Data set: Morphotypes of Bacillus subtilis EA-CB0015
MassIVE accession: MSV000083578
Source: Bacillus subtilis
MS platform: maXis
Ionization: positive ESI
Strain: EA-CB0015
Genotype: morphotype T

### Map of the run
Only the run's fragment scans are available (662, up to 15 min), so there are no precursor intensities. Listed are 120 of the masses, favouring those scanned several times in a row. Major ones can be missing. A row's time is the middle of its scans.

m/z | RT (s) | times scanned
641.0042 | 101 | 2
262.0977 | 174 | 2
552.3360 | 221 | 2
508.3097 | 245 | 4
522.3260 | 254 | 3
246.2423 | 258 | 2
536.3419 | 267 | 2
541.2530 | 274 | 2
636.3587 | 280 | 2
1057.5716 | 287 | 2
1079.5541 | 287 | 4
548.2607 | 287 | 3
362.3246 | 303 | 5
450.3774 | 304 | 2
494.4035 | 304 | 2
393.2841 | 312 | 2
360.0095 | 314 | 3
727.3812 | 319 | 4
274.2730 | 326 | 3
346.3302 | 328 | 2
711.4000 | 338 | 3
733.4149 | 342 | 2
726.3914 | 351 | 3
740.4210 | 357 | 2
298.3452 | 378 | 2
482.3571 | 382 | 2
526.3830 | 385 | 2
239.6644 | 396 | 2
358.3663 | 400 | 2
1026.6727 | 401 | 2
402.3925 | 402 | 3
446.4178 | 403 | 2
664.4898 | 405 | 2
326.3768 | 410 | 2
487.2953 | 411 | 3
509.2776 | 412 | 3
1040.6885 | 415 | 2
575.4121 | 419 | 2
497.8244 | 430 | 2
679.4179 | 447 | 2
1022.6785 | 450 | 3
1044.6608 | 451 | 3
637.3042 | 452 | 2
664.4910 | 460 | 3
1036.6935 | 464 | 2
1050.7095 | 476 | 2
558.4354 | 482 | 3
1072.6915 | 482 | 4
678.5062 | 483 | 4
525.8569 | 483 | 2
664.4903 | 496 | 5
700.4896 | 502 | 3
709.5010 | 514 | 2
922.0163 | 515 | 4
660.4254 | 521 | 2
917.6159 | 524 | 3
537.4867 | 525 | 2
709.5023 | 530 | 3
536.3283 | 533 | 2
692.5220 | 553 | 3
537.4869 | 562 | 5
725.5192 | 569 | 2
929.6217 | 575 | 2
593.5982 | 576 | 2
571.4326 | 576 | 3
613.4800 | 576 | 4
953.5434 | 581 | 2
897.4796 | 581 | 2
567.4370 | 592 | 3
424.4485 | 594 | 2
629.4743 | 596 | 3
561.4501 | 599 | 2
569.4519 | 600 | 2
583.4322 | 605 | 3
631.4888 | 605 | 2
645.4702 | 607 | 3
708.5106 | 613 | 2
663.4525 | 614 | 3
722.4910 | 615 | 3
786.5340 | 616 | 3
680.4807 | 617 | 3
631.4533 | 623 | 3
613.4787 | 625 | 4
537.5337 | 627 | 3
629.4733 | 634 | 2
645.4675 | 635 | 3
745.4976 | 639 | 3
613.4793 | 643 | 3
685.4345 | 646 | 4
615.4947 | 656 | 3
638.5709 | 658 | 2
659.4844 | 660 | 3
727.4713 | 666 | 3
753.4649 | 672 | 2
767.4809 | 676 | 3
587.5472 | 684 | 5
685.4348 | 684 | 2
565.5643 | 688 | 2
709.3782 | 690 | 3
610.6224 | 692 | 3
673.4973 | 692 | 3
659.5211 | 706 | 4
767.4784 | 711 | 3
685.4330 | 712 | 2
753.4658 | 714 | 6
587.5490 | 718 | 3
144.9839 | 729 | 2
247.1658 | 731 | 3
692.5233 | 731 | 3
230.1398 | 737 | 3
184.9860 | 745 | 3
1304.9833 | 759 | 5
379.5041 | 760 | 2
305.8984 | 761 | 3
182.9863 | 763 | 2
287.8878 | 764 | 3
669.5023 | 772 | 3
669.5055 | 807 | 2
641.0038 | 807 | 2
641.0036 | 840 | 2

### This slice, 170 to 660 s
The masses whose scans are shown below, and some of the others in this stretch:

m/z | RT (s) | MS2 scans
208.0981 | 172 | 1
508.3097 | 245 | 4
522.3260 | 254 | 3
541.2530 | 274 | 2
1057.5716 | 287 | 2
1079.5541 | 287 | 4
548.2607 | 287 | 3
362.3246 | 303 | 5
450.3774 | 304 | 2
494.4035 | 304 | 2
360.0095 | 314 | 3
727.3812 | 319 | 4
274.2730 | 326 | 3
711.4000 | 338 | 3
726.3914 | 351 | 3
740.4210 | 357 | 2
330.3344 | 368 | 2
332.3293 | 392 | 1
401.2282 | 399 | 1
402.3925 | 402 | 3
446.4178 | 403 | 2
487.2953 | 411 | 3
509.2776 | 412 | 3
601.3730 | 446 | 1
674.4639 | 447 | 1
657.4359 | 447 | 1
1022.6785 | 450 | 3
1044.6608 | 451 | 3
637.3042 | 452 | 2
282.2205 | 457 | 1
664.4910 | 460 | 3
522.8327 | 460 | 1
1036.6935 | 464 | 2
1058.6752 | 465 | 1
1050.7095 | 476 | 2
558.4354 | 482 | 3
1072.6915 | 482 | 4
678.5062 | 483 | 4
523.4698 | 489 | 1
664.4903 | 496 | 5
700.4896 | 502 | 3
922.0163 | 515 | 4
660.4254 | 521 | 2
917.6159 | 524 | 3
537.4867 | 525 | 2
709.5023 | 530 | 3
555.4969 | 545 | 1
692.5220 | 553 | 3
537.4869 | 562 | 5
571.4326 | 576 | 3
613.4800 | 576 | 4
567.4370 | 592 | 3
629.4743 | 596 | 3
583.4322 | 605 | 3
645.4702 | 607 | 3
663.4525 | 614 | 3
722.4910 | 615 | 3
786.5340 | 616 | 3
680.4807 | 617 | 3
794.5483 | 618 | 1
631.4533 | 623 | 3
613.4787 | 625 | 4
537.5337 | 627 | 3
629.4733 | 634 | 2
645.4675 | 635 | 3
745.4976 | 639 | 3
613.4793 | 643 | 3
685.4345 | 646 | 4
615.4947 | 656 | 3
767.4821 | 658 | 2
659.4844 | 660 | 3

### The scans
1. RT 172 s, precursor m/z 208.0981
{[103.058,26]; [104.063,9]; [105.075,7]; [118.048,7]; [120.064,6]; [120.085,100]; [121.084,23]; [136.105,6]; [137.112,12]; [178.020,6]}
The ion is C11H14NO3+. This scan alone may not settle the call. Much of the strong signal is not assigned to this ion.

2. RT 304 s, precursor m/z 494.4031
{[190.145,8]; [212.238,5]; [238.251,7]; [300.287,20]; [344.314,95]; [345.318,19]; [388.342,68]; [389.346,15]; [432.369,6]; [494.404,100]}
C26H56NO7+; most likely C26H55NO7 as [M+H]+. No structure assigned.
Possible structures for C26H55NO7 [M+H]+ (probability):
22% CCCCCCCCCCCCN(CCOCCOCCO)CCOCCOCCOCCO (in silico)
78% none of these

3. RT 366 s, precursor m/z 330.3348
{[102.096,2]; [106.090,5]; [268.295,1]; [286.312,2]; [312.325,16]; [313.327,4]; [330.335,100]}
The ion is C20H44NO2+.

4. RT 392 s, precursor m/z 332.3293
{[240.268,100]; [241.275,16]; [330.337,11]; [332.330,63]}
Benzyl-dimethyl-tetradecylammonium, CCCCCCCCCCCCCC[N+](C)(C)Cc1ccccc1 or a close isomer (C23H42N, [M]+). Likely class: Benzene and substituted derivatives.

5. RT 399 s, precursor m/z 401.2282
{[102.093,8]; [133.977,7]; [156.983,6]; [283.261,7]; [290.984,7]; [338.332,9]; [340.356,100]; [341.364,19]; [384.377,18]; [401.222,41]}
Fragments with one fitting formula: 102.093 C5H12NO+. No confident formula. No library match.

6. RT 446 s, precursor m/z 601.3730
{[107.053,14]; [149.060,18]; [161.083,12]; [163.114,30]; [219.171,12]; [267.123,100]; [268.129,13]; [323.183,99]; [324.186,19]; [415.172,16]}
C35H53O8+; most likely C35H52O8 as [M+H]+. No structure assigned.
Possible structures for C35H52O8 [M+H]+ (probability):
12% CC(C)(C)c1cc(CCC(=O)OCC(CO)(CO)COC(=O)CCc2cc(C(C)(C)C)c(O)c(C(C)(C)C)c2)ccc1O (in silico)
88% none of these

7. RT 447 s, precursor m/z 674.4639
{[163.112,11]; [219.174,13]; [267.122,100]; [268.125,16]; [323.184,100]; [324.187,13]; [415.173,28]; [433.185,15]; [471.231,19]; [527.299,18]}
Likely CC(C)(C)c1cc(CCC(=O)OCC(CO)(CO)COC(=O)CCc2cc(C(C)(C)C)c(O)c(C(C)(C)C)c2)cc(C(C)(C)C)c1O (C39H60O8, [M+NH4]+). Likely class: Benzene and substituted derivatives.
Possible structures for C39H60O8 [M+NH4]+ (probability):
74% CC(C)(C)c1cc(CCC(=O)OCC(CO)(CO)COC(=O)CCc2cc(C(C)(C)C)c(O)c(C(C)(C)C)c2)cc(C(C)(C)C)c1O
26% none of these

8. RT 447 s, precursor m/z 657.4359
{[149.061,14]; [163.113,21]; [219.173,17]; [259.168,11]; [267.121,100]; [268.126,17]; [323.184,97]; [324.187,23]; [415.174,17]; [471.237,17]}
Comes out with scan 7, and the two masses fit one molecule, C39H60O8, as [M+NH4]+ there and [M+H]+ here. That would make the ion C39H61O8+.

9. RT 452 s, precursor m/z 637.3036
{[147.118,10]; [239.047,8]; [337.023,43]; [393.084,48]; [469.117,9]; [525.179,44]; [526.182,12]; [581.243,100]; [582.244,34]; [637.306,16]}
Neutral losses: C4H8 to 581.243. Tentative composition C33H51O8P2+.
Possible structures for C33H50O8P2 [M+H]+ (probability):
47% CC(C)(C)c1ccc(OP2(=O)OCC3(CO2)COP(=O)(Oc2ccc(C(C)(C)C)cc2C(C)(C)C)OC3)c(C(C)(C)C)c1
53% none of these

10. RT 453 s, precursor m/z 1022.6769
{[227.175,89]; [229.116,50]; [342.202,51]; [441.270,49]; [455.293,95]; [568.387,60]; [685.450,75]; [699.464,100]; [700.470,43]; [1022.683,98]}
Surfactin B, CC(C)CCCCCCCCC1CC(=O)NC(CCC(=O)O)C(=O)NC(CC(C)C)C(=O)NC(CC(C)C)C(=O)NC(C(C)C)C(=O)NC(CC(=O)O)C(=O)NC(CC(C)C)C(=O)NC(CC(C)C)C(=O)O1 or a close isomer (C52H91N7O13, [M+H]+). Likely class: Peptidomimetics.
Possible structures for C52H91N7O13 [M+H]+ (probability):
9% Surfactin B, CC(C)CCCCCCCCC1CC(=O)NC(CCC(=O)O)C(=O)NC(CC(C)C)C(=O)NC(CC(C)C)C(=O)NC(C(C)C)C(=O)NC(CC(=O)O)C(=O)NC(CC(C)C)C(=O)NC(CC(C)C)C(=O)O1
7% CCC(C)C1NC(=O)C(CC(C)C)NC(=O)C(CC(=O)O)NC(=O)C(C(C)C)NC(=O)C(CC(C)C)NC(=O)C(CC(C)C)NC(=O)C(CCC(=O)O)NC(=O)CC(CCCCCCCCC(C)C)OC1=O
5% CCC(C)CCCCCCCC1CC(=O)NC(CCC(=O)O)C(=O)NC(CC(C)C)C(=O)NC(CC(C)C)C(=O)NC(C(C)C)C(=O)NC(CC(=O)O)C(=O)NC(CC(C)C)C(=O)NC(CC(C)C)C(=O)O1
79% none of these

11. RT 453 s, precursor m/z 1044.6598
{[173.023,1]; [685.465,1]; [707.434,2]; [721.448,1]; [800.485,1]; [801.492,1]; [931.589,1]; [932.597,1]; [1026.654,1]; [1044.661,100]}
Comes out with scan 10, and the two masses fit one molecule, C52H91N7O13, as [M+H]+ there and [M+Na]+ here. Neutral losses: H2O to 1026.654. Tentatively Surfactin B, CC(C)CCCCCCCCC1CC(=O)NC(CCC(=O)O)C(=O)NC(CC(C)C)C(=O)NC(CC(C)C)C(=O)NC(C(C)C)C(=O)NC(CC(=O)O)C(=O)NC(CC(C)C)C(=O)NC(CC(C)C)C(=O)O1 or a related isomer (C52H91N7O13, [M+Na]+). Likely class: Peptidomimetics. This scan alone may not settle the call.

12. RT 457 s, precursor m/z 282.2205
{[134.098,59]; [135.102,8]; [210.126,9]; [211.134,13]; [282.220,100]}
Tentatively N-phenyl-4-(2,4,4-trimethylpentan-2-yl)aniline, CC(C)(C)CC(C)(C)c1ccc(Nc2ccccc2)cc1 (C20H27N, [M+H]+). Likely class: Benzene and substituted derivatives.
Possible structures for C20H27N [M+H]+ (probability):
57% N-phenyl-4-(2,4,4-trimethylpentan-2-yl)aniline, CC(C)(C)CC(C)(C)c1ccc(Nc2ccccc2)cc1
10% DBDPA, CC(C)(C)c1ccc(Nc2ccc(C(C)(C)C)cc2)cc1
6% 4-(2-methylheptan-2-yl)-N-phenylaniline, CCCCCC(C)(C)c1ccc(Nc2ccccc2)cc1
27% none of these

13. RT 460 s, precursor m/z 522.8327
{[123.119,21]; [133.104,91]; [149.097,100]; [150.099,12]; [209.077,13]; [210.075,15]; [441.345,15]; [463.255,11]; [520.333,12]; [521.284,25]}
Fragments with one fitting formula: 123.119 C9H15+. No confident formula. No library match.

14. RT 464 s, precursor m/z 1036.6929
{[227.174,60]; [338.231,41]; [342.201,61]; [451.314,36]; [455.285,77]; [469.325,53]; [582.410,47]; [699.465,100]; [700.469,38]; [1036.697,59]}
C53H94N7O13+; most likely C53H93N7O13 as [M+H]+. No structure assigned. Likely class: Peptidomimetics.

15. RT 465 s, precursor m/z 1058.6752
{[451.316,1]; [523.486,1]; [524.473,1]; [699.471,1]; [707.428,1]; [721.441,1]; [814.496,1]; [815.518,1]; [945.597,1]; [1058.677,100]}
Elutes with scan 14, and together they fit one molecule, C53H93N7O13, as [M+H]+ there and [M+Na]+ here. That would make the ion C53H93N7NaO13+.
Possible structures for C53H93N7O13 [M+Na]+ (probability):
25% Surfactin C, CC(C)CCCCCCCCCC1CC(O)=NC(CCC(=O)O)C(O)=NC(CC(C)C)C(O)=NC(CC(C)C)C(O)=NC(C(C)C)C(O)=NC(CC(=O)O)C(O)=NC(CC(C)C)C(O)=NC(CC(C)C)C(=O)O1
75% none of these

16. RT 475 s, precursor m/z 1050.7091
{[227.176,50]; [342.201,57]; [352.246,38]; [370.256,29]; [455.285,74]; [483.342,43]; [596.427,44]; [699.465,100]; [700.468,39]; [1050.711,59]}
C54H96N7O13+; most likely C54H95N7O13 as [M+H]+. No structure assigned.

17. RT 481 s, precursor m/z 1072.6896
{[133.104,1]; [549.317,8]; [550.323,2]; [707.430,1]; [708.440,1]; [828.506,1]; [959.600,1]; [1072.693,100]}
Tentative composition C54H95N7NaO13+.

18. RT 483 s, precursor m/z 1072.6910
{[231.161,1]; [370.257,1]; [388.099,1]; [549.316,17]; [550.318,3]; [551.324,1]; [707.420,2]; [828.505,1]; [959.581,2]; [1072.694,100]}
Tentative composition C54H95N7NaO13+. This scan alone may not settle the call.

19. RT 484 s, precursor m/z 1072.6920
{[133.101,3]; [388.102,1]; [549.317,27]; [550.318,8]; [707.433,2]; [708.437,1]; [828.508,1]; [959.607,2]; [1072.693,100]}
Tentative composition C54H95N7NaO13+.

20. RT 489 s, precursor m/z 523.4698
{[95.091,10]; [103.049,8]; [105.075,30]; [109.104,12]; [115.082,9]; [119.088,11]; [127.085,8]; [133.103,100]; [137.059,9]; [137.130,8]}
Fragments with one fitting formula: 103.049 C3H7N2O2+. No confident formula. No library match.

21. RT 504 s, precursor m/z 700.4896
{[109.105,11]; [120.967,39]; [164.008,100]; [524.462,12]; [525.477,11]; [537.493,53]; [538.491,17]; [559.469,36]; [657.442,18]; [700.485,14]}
C36H72NNaO8P+; most likely C36H72NO8P as [M+Na]+. No structure assigned. Likely class: Glycerophospholipids.

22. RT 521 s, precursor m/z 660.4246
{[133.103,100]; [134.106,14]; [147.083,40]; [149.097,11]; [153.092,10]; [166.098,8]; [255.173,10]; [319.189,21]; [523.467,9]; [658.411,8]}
No confident formula. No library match.

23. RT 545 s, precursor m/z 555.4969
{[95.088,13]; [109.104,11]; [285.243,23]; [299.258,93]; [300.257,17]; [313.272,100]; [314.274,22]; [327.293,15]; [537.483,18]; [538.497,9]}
C34H67O5+; most likely C34H66O5 as [M+H]+. No structure assigned. Likely class: Glycerolipids.

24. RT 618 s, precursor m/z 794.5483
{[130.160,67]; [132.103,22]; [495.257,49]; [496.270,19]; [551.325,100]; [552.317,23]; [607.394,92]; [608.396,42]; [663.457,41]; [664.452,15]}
Fragments with one fitting formula: 132.103 C6H14NO2+, 130.160 C8H20N+. No confident formula. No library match.

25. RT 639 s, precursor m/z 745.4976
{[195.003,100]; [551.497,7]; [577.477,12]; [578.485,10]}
C38H75NaO10P+; most likely C38H75O10P as [M+Na]+. No structure assigned. Likely class: Glycerophospholipids.

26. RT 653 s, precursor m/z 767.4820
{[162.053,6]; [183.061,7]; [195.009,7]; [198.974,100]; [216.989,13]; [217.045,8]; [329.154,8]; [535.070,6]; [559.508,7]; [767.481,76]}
Tentative composition C40H73NaO10P+. Much of the strong signal is not assigned to this ion.

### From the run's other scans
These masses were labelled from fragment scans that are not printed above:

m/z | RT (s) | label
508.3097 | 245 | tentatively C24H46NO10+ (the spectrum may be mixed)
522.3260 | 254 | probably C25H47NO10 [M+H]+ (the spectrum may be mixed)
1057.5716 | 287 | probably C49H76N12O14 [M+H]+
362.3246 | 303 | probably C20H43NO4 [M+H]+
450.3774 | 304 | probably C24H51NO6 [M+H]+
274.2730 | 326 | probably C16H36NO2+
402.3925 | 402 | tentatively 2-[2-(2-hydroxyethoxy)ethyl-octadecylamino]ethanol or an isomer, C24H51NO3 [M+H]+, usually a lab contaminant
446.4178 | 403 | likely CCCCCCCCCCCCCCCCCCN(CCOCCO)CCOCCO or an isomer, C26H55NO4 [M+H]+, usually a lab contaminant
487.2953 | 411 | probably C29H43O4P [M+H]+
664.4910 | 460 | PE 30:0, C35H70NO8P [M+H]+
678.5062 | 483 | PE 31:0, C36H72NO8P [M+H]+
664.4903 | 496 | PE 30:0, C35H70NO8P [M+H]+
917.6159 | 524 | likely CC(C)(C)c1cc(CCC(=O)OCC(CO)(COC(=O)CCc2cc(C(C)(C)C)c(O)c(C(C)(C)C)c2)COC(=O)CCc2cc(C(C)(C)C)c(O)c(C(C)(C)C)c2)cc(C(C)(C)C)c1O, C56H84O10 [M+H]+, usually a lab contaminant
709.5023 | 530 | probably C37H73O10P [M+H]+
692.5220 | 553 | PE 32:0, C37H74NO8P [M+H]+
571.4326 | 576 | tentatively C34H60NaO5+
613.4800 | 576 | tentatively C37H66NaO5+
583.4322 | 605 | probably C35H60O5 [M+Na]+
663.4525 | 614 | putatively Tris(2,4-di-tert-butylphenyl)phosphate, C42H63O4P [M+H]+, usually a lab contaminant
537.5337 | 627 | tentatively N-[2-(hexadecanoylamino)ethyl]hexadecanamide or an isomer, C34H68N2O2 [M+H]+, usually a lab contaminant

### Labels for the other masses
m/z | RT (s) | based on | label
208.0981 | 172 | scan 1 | probably C11H14NO3+ (the spectrum may be mixed)
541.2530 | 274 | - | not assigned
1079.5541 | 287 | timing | probably [M+Na]+ of the molecule that gives 1057.5716 (C49H76N12O14)
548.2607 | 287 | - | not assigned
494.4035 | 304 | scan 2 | probably C26H55NO7 [M+H]+
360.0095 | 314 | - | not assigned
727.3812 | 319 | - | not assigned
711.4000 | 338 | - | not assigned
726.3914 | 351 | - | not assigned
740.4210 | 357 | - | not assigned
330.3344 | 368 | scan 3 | C20H44NO2+
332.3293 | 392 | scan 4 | Benzyl-dimethyl-tetradecylammonium or an isomer, C23H42N [M]+, usually a lab contaminant
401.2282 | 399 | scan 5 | not assigned
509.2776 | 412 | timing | probably [M+Na]+ of the molecule that gives 487.2953 (C29H43O4P)
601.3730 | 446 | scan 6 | probably C35H52O8 [M+H]+
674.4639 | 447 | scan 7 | likely CC(C)(C)c1cc(CCC(=O)OCC(CO)(CO)COC(=O)CCc2cc(C(C)(C)C)c(O)c(C(C)(C)C)c2)cc(C(C)(C)C)c1O, C39H60O8 [M+NH4]+, usually a lab contaminant
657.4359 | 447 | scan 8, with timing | probably [M+H]+ of the molecule that gives 674.4639 (C39H60O8), usually a lab contaminant
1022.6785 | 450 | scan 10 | Surfactin B or an isomer, C52H91N7O13 [M+H]+
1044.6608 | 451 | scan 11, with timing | probably [M+Na]+ of the molecule that gives 1022.6785 (Surfactin B or an isomer)
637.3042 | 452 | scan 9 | tentatively C33H51O8P2+
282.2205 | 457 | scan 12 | tentatively N-phenyl-4-(2,4,4-trimethylpentan-2-yl)aniline, C20H27N [M+H]+, usually a lab contaminant
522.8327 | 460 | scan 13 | not assigned
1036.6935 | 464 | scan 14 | probably C53H93N7O13 [M+H]+
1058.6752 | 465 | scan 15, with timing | probably [M+Na]+ of the molecule that gives 1036.6935 (C53H93N7O13)
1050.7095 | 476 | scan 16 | probably C54H95N7O13 [M+H]+
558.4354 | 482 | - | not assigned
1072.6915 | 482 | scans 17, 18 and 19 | tentatively C54H95N7NaO13+
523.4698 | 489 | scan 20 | not assigned
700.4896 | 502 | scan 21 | probably C36H72NO8P [M+Na]+
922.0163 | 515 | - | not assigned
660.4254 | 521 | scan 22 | not assigned
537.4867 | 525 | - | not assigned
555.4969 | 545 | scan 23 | probably C34H66O5 [M+H]+
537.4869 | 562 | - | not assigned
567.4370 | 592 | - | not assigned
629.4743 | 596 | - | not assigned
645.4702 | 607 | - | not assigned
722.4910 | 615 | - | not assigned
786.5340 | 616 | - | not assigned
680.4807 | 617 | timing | probably [M+NH4]+ of the molecule that gives 663.4525 (putatively Tris(2,4-di-tert-butylphenyl)phosphate), usually a lab contaminant
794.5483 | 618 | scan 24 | not assigned
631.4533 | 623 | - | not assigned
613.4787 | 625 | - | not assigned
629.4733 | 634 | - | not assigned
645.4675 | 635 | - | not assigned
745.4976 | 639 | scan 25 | probably C38H75O10P [M+Na]+
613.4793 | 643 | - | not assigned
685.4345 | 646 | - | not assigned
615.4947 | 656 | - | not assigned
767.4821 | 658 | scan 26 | tentatively C40H73NaO10P+ (the spectrum may be mixed)
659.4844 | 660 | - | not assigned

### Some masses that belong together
- At 287 s, 2 masses probably come from one molecule, C49H76N12O14: 1057.5716 [M+H]+ and 1079.5541 [M+Na]+.
- At 411 s, 2 masses probably come from one molecule, C29H43O4P: 487.2953 [M+H]+ and 509.2776 [M+Na]+.
- At 447 s, 2 masses probably come from one molecule, likely CC(C)(C)c1cc(CCC(=O)OCC(CO)(CO)COC(=O)CCc2cc(C(C)(C)C)c(O)c(C(C)(C)C)c2)cc(C(C)(C)C)c1O (C39H60O8), usually a lab contaminant: 674.4639 [M+NH4]+ and 657.4359 [M+H]+.
- At 450 s, 2 masses probably come from one molecule, Surfactin B or an isomer (C52H91N7O13): 1022.6785 [M+H]+ and 1044.6608 [M+Na]+.
- At 464 s, 2 masses probably come from one molecule, C53H93N7O13: 1036.6935 [M+H]+ and 1058.6752 [M+Na]+.
- At 614 s, 2 masses probably come from one molecule, putatively Tris(2,4-di-tert-butylphenyl)phosphate (C42H63O4P), usually a lab contaminant: 663.4525 [M+H]+ and 680.4807 [M+NH4]+.